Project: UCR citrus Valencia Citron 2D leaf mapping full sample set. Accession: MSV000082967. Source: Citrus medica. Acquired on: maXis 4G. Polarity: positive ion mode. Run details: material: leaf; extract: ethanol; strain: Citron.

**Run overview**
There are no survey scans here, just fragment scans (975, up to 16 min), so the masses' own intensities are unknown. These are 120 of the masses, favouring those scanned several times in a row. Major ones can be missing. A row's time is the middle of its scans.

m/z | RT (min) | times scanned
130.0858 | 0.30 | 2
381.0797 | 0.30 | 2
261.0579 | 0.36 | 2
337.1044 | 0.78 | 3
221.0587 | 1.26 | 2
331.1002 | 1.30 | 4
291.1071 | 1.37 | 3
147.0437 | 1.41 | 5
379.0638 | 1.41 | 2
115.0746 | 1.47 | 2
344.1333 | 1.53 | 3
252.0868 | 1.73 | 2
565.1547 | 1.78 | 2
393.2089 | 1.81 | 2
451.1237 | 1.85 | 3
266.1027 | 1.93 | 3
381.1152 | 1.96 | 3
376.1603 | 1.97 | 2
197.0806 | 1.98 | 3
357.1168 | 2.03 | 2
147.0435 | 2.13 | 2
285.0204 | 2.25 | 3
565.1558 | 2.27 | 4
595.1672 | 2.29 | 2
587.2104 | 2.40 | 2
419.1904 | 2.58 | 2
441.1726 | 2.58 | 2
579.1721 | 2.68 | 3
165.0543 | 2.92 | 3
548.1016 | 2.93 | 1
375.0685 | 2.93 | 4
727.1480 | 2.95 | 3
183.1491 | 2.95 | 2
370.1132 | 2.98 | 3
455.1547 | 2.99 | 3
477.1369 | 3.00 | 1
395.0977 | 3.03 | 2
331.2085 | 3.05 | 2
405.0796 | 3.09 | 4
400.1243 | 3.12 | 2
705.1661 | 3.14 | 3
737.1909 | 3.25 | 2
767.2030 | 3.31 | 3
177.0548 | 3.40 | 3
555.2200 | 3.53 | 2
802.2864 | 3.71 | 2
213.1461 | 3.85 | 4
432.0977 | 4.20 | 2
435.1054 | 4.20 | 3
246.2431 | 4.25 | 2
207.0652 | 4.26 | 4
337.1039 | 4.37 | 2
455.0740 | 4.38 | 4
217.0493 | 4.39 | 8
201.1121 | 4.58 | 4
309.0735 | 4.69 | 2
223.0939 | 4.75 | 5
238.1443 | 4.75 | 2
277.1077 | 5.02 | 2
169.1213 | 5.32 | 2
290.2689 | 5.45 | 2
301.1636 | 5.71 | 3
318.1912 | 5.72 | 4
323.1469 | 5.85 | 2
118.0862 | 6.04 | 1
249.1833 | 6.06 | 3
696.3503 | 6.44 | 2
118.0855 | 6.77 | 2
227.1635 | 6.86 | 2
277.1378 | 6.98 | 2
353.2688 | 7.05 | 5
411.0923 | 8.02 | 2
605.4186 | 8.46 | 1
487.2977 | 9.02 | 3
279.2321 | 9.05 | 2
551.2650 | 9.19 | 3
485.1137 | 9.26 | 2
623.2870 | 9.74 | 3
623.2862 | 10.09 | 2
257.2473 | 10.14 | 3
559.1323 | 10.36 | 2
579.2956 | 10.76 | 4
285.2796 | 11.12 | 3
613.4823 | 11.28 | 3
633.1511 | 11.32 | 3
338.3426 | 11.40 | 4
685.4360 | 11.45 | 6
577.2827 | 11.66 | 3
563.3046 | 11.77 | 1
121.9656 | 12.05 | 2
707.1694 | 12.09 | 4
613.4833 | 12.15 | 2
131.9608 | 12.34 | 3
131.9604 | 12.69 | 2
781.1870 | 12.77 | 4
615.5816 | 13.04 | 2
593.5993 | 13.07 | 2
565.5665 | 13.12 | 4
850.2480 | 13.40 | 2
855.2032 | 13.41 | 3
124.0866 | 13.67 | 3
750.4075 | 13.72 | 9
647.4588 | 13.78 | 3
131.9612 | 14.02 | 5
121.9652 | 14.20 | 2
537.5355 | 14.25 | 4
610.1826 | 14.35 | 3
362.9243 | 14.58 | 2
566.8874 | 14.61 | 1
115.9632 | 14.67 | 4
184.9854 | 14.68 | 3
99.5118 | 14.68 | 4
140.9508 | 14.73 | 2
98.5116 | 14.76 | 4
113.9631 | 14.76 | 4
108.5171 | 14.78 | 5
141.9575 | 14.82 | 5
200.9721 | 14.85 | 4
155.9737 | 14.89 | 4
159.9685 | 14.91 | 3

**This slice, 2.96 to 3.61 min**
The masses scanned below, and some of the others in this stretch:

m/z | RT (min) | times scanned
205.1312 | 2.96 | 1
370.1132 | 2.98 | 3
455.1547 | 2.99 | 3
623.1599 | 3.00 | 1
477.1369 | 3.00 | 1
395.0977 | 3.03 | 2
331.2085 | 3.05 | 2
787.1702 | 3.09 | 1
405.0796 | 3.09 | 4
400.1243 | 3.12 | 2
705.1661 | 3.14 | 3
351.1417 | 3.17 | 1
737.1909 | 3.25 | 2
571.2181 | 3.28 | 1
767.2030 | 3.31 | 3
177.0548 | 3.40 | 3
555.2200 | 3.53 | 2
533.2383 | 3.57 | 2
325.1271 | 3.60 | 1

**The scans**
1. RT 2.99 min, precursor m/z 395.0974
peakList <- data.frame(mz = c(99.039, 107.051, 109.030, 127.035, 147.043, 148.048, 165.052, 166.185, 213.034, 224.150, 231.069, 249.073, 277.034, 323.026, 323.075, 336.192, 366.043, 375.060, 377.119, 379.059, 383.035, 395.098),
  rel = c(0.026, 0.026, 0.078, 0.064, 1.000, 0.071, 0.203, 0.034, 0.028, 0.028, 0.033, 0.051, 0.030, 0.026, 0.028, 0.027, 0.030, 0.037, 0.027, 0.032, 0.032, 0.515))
Tentative composition C18H19O10+. (p = 0.55).
Assigned peaks:
- 147.043 C9H7O2+
- 249.073 C13H13O5+
- 395.098 C18H19O10+ precursor

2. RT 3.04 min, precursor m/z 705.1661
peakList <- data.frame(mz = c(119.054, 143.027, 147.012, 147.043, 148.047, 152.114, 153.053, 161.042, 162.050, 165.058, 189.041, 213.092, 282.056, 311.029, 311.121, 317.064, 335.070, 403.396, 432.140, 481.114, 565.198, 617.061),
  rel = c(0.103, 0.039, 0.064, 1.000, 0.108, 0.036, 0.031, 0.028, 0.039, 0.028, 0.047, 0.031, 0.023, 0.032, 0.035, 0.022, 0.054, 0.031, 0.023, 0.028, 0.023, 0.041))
Tentative composition C30H34NaO18+. This ion alone may not settle the call. (p = 0.78).
Assigned peaks:
- 147.043 C9H7O2+

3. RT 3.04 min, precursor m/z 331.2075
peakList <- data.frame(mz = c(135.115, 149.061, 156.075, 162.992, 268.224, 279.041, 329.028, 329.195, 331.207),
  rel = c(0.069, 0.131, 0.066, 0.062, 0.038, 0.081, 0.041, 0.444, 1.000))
The ion is C15H32NaO6+. This ion alone may not settle the call.

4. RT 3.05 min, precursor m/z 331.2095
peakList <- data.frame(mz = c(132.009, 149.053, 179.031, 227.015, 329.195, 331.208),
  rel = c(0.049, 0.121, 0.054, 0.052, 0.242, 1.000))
Tentative composition C15H32NaO6+. This ion alone may not settle the call.

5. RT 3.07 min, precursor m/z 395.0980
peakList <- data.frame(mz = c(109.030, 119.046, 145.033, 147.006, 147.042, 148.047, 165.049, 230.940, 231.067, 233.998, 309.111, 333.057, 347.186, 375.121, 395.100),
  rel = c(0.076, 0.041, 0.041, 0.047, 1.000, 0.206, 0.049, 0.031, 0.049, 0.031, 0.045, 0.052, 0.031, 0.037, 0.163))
Ion C18H19O10+, likely [M+H-H2O]+ of C18H20O11; structure open. This scan alone may not settle the call. (p = 0.78).
Assigned peaks:
- 147.042 C9H7O2+
- 333.057 C16H13O8+ (loss of C2H6O2)
- 395.100 C18H19O10+ precursor

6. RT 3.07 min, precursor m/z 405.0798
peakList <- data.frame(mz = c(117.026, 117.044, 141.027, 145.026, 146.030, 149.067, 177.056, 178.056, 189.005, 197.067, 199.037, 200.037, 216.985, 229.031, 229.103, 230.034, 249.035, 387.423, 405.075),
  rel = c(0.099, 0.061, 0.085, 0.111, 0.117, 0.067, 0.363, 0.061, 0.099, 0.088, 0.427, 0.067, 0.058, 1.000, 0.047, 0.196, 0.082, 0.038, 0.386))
Ion C17H18NaO10+, likely [M+Na]+ of C17H18O10; structure open. This scan alone may not settle the call. (p = 0.90).
Assigned peaks:
- 145.026 C7H6NaO2+
- 177.056 C10H9O3+
- 229.031 C7H10NaO7+
- 249.035 C10H10NaO6+
- 405.075 C17H18NaO10+ precursor
Structure candidates for C17H18O10 [M+Na]+, most likely first:
- 9% COC(=O)C(O)C1OC(=O)C(O)C1OC(=O)C=Cc1ccc(O)c(OC)c1
- 7% COC(=O)C(CC(=O)O)C(OC(=O)C=Cc1ccc(O)c(OC)c1)C(=O)O (in silico)
- 84% none of these

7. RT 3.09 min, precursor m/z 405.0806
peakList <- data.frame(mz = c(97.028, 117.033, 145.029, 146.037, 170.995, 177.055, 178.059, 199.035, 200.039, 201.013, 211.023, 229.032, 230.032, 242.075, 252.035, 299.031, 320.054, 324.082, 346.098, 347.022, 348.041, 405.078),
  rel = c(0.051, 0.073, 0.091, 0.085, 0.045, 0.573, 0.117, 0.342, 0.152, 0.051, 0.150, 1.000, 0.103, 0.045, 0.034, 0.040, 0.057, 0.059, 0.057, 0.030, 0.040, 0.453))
The ion is C17H18NaO10+. (p = 1.00).
Assigned peaks:
- 97.028 C5H5O2+
- 117.033 C8H5O+
- 145.029 C9H5O2+
- 177.055 C10H9O3+
- 199.035 C10H8NaO3+
- 211.023 C9H7O6+
- 405.078 C17H18NaO10+ precursor

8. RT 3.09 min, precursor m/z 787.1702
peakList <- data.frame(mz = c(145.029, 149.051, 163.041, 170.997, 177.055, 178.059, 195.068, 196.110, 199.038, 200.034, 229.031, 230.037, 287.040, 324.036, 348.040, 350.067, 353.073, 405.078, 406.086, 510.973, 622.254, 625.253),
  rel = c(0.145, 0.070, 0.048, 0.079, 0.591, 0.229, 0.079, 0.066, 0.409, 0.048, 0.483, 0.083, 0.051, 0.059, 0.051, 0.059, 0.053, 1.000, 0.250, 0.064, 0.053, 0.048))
Appears at about the same time as scan 6, and the two masses fit one molecule, C17H18O10, as [M+Na]+ there and [2M+Na]+ here. That would make the ion C34H36NaO20+.
Assigned peaks:
- 145.029 C9H5O2+
- 177.055 C10H9O3+
- 229.031 C7H10NaO7+
- 287.040 C11H11O9+
- 353.073 C12H17O12+

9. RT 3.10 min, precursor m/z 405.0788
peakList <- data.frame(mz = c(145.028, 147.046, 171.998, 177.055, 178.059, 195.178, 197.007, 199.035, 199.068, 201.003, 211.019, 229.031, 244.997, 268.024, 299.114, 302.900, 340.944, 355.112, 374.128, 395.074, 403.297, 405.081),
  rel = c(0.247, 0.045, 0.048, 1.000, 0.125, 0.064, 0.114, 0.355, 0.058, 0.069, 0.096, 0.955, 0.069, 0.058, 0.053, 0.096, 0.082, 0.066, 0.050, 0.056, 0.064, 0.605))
Ion C17H18NaO10+, likely [M+Na]+ of C17H18O10; structure open. (p = 0.95).
Assigned peaks:
- 145.028 C9H5O2+
- 177.055 C10H9O3+
- 197.007 C8H5O6+
- 199.035 C10H8NaO3+
- 201.003 C7H5O7+
- 229.031 C7H10NaO7+
- 405.081 C17H18NaO10+ precursor
Structure candidates for C17H18O10 [M+Na]+, most likely first:
- 21% COC(=O)C(O)C1OC(=O)C(O)C1OC(=O)C=Cc1ccc(O)c(OC)c1
- 9% COC(=O)C(CC(=O)O)C(OC(=O)C=Cc1ccc(O)c(OC)c1)C(=O)O (in silico)
- 3% COC(=O)C(OC(=O)C=Cc1ccc(O)c(OC)c1)C(CC(=O)O)C(=O)O (in silico)
- 67% none of these

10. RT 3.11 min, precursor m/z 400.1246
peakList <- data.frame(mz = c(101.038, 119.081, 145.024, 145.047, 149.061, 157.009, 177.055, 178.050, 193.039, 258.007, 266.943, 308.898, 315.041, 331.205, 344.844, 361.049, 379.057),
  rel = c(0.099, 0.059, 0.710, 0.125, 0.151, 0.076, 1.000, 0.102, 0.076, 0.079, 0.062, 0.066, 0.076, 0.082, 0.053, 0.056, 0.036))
Appears at about the same time as scan 6, and the two masses fit one molecule, C17H18O10, as [M+Na]+ there and [M+NH4]+ here. So this ion is probably C17H22NO10+.
Assigned peaks:
- 101.038 C8H5+
- 177.055 C10H9O3+
- 178.050 C9H8NO3+

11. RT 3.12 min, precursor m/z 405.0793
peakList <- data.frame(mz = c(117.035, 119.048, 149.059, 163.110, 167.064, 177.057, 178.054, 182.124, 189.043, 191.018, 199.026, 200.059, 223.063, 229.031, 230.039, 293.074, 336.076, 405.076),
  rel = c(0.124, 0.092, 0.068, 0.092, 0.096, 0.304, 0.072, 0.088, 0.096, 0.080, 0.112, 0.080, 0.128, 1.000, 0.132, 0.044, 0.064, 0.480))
Ion C17H18NaO10+, likely [M+Na]+ of C17H18O10; structure open. This scan alone may not settle the call. (p = 0.92).
Assigned peaks:
- 149.059 C9H9O2+
- 191.018 C6H7O7+
- 229.031 C7H10NaO7+
- 405.076 C17H18NaO10+ precursor
Structure candidates for C17H18O10 [M+Na]+, most likely first:
- 19% COC(=O)C(O)C1OC(=O)C(O)C1OC(=O)C=Cc1ccc(O)c(OC)c1
- 8% COC(=O)C(CC(=O)O)C(OC(=O)C=Cc1ccc(O)c(OC)c1)C(=O)O (in silico)
- 3% COC(=O)C(OC(=O)C=Cc1ccc(O)c(OC)c1)C(CC(=O)O)C(=O)O (in silico)
- 70% none of these

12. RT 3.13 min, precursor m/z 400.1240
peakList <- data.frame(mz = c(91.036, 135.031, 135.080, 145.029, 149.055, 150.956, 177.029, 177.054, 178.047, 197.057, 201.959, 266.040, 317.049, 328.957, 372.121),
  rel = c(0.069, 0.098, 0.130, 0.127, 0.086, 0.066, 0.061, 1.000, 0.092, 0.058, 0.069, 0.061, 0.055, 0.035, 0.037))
Appears at about the same time as scan 6, and the two masses fit one molecule, C17H18O10, as [M+Na]+ there and [M+NH4]+ here. So this ion is probably C17H22NO10+.
Assigned peaks:
- 135.080 C9H11O+
- 145.029 C9H5O2+
- 177.054 C10H9O3+
- 317.049 C12H13O10+ (loss of C5H9N)

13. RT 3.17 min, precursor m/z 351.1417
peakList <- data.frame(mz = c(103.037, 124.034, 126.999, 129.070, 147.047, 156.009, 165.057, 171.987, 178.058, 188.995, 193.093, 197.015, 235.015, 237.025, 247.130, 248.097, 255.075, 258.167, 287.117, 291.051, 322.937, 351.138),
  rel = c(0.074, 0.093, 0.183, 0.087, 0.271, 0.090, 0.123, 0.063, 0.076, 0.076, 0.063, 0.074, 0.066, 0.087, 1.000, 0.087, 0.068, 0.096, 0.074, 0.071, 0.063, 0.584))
Formula: undetermined. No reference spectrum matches.

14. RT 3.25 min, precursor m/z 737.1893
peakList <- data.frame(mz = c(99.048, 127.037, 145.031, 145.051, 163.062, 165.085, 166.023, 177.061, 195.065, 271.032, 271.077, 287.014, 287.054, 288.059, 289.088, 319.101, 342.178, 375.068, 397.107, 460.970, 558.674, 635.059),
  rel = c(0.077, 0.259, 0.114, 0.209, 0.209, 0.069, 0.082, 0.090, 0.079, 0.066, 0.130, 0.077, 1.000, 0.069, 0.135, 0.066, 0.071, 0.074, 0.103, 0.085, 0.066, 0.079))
Tentative composition C33H37O19+. (p = 0.74).
Assigned peaks:
- 127.037 C6H7O3+
- 195.065 C10H11O4+
- 287.054 C15H11O6+
- 319.101 C13H19O9+
- 375.068 C18H15O9+
- 397.107 C25H17O5+

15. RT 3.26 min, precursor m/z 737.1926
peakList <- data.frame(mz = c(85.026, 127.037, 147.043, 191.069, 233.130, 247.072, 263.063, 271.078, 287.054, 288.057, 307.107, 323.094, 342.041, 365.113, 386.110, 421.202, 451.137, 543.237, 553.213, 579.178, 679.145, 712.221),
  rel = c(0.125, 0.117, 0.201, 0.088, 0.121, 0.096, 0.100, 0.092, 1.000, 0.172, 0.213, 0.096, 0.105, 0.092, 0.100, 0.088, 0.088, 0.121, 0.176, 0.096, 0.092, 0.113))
Tentative composition C33H37O19+. (p = 0.77).
Assigned peaks:
- 147.043 C9H7O2+
- 191.069 C11H11O3+
- 233.130 C18H17+
- 287.054 C15H11O6+
- 323.094 C12H19O10+
- 365.113 C25H17O3+
- 421.202 C26H29O5+
- 451.137 C25H23O8+
- 679.145 C30H31O18+ (loss of C3H6O)

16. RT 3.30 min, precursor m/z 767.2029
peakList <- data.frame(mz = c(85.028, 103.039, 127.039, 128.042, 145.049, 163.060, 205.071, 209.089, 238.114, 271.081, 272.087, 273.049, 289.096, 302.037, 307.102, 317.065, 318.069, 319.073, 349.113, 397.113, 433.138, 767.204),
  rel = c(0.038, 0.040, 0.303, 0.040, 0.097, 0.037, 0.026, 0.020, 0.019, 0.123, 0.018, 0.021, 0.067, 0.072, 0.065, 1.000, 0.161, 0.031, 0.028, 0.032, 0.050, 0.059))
Ion C34H39O20+, likely [M+H]+ of C34H38O20; structure open. (p = 0.86).
Assigned peaks:
- 103.039 C4H7O3+
- 127.039 C6H7O3+
- 145.049 C6H9O4+
- 271.081 C12H15O7+
- 307.102 C12H19O9+
- 317.065 C16H13O7+
- 767.204 C34H39O20+ precursor
Structure candidates for C34H38O20 [M+H]+, most likely first:
- 11% COc1cc(-c2oc3cc(O)cc(O)c3c(=O)c2OC2OC(COC(=O)CC(C)(O)CC(=O)O)C(O)C(O)C2OC2OC(C)C(=O)C(O)C2O)ccc1O (in silico)
- 89% none of these

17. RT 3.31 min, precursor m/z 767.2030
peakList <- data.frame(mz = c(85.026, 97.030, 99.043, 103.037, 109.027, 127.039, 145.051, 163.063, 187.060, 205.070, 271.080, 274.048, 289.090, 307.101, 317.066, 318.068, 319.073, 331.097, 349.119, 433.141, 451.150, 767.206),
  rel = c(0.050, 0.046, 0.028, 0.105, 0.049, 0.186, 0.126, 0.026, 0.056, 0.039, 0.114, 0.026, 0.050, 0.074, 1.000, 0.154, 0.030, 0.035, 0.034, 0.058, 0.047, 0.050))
Ion C34H39O20+, likely [M+H]+ of C34H38O20; structure open. (p = 0.86).
Assigned peaks:
- 127.039 C6H7O3+
- 187.060 C8H11O5+
- 271.080 C12H15O7+
- 289.090 C12H17O8+
- 307.101 C12H19O9+
- 317.066 C16H13O7+
- 767.206 C34H39O20+ precursor
Structure candidates for C34H38O20 [M+H]+, most likely first:
- 11% COc1cc(-c2oc3cc(O)cc(O)c3c(=O)c2OC2OC(COC(=O)CC(C)(O)CC(=O)O)C(O)C(O)C2OC2OC(C)C(=O)C(O)C2O)ccc1O (in silico)
- 89% none of these

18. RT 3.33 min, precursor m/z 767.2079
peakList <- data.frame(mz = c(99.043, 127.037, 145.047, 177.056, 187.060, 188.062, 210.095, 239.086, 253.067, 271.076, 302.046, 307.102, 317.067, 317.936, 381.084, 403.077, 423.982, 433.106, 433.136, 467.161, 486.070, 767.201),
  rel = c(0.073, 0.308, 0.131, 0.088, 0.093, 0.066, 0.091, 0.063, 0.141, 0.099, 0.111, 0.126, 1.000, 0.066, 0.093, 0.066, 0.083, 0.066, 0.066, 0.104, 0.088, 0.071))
Ion C34H39O20+, likely [M+H]+ of C34H38O20; structure open. This scan alone may not settle the call. (p = 0.81).
Assigned peaks:
- 99.043 C5H7O2+
- 187.060 C8H11O5+
- 239.086 C19H11+
- 271.076 C19H11O2+
- 307.102 C12H19O9+
- 317.067 C16H13O7+
- 381.084 C10H21O15+
- 433.136 C18H25O12+
- 767.201 C34H39O20+ precursor
Structure candidates for C34H38O20 [M+H]+, most likely first:
- 10% COc1cc(-c2oc3cc(O)cc(O)c3c(=O)c2OC2OC(COC(=O)CC(C)(O)CC(=O)O)C(O)C(O)C2OC2OC(C)C(=O)C(O)C2O)ccc1O (in silico)
- 90% none of these

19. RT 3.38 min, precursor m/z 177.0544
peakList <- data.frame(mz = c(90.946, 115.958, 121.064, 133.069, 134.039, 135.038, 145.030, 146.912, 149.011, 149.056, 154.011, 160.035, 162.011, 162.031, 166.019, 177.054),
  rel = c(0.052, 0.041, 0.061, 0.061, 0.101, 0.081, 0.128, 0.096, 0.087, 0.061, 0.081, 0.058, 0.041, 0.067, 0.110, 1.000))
Tentative composition C10H9O3+.

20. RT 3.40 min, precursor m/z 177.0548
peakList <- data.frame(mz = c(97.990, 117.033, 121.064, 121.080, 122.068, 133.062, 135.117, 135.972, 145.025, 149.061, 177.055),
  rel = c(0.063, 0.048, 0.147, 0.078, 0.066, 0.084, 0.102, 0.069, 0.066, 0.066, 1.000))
Tentatively herniarin, COc1ccc2ccc(=O)oc2c1 or a related isomer (C10H8O3, [M+H]+).

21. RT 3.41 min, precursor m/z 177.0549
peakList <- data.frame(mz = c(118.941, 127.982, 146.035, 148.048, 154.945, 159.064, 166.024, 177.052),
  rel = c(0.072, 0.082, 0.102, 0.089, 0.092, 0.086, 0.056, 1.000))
The ion is C10H9O3+. This scan alone may not settle the call.

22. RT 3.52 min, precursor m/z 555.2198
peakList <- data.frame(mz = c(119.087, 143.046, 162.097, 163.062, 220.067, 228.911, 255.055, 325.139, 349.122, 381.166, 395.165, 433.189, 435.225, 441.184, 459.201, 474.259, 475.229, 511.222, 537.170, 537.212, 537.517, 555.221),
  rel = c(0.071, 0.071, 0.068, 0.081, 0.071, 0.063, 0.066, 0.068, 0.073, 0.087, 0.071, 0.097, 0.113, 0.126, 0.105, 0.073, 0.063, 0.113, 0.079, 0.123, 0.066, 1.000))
Tentative composition C28H36NaO10+. This scan alone may not settle the call.

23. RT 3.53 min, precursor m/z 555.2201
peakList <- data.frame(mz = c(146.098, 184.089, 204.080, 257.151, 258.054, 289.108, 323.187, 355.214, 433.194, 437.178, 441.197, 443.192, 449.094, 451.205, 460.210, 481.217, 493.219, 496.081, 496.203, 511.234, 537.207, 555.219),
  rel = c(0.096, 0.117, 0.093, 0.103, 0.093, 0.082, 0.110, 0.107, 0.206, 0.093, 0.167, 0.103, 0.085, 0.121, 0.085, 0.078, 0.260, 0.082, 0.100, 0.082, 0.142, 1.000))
Tentative composition C28H36NaO10+. (p = 0.55).
Assigned peaks:
- 257.151 C15H22NaO2+
- 289.108 C16H17O5+
- 433.194 C25H30NaO5+
- 443.192 C21H31O10+
- 451.205 C25H32NaO6+
- 481.217 C26H34NaO7+ (loss of C2H2O3)
- 493.219 C27H34NaO7+ (loss of CH2O3)
- 537.207 C28H34NaO9+ (loss of H2O)
- 555.219 C28H36NaO10+ precursor

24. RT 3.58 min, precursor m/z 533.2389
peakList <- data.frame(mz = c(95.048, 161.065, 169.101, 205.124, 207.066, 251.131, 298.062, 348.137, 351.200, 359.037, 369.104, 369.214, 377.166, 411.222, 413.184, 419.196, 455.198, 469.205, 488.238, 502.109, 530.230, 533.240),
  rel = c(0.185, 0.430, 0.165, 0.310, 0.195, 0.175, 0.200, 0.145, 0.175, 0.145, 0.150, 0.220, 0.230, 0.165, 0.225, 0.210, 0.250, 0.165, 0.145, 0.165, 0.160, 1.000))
Tentative composition C28H37O10+. This scan alone may not settle the call.

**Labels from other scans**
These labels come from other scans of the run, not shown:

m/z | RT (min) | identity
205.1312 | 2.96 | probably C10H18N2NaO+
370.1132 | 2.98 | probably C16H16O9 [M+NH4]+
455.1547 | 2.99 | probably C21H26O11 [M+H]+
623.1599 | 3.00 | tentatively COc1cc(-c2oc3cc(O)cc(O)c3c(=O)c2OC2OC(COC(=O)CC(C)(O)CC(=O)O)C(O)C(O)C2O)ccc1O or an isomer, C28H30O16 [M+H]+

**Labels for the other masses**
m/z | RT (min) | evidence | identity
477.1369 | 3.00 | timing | probably [M+Na]+ of the molecule that gives 455.1547 (C21H26O11)
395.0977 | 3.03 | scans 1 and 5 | probably C18H20O11 [M+H-H2O]+
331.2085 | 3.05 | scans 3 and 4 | probably C15H32NaO6+
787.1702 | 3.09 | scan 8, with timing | probably [2M+Na]+ of the molecule that gives 400.1243 (C17H18O10)
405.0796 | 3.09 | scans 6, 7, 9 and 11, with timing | probably [M+Na]+ of the molecule that gives 400.1243 (C17H18O10)
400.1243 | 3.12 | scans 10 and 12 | probably C17H18O10 [M+NH4]+
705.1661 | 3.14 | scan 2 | tentatively C30H34NaO18+
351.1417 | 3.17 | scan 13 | unknown
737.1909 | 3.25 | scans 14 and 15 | tentatively C33H37O19+
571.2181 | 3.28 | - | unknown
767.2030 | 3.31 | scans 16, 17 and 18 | probably C34H38O20 [M+H]+
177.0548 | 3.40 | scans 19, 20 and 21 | tentatively herniarin or an isomer, C10H8O3 [M+H]+
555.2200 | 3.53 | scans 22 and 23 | tentatively C28H36NaO10+
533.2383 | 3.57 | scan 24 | tentatively C28H37O10+
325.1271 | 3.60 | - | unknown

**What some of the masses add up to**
- At 2.99 min, 2 masses probably come from one molecule, C21H26O11: 455.1547 [M+H]+ and 477.1369 [M+Na]+.
- At 3.12 min, 3 masses probably come from one molecule, C17H18O10: 400.1243 [M+NH4]+, 405.0796 [M+Na]+ and 787.1702 [2M+Na]+.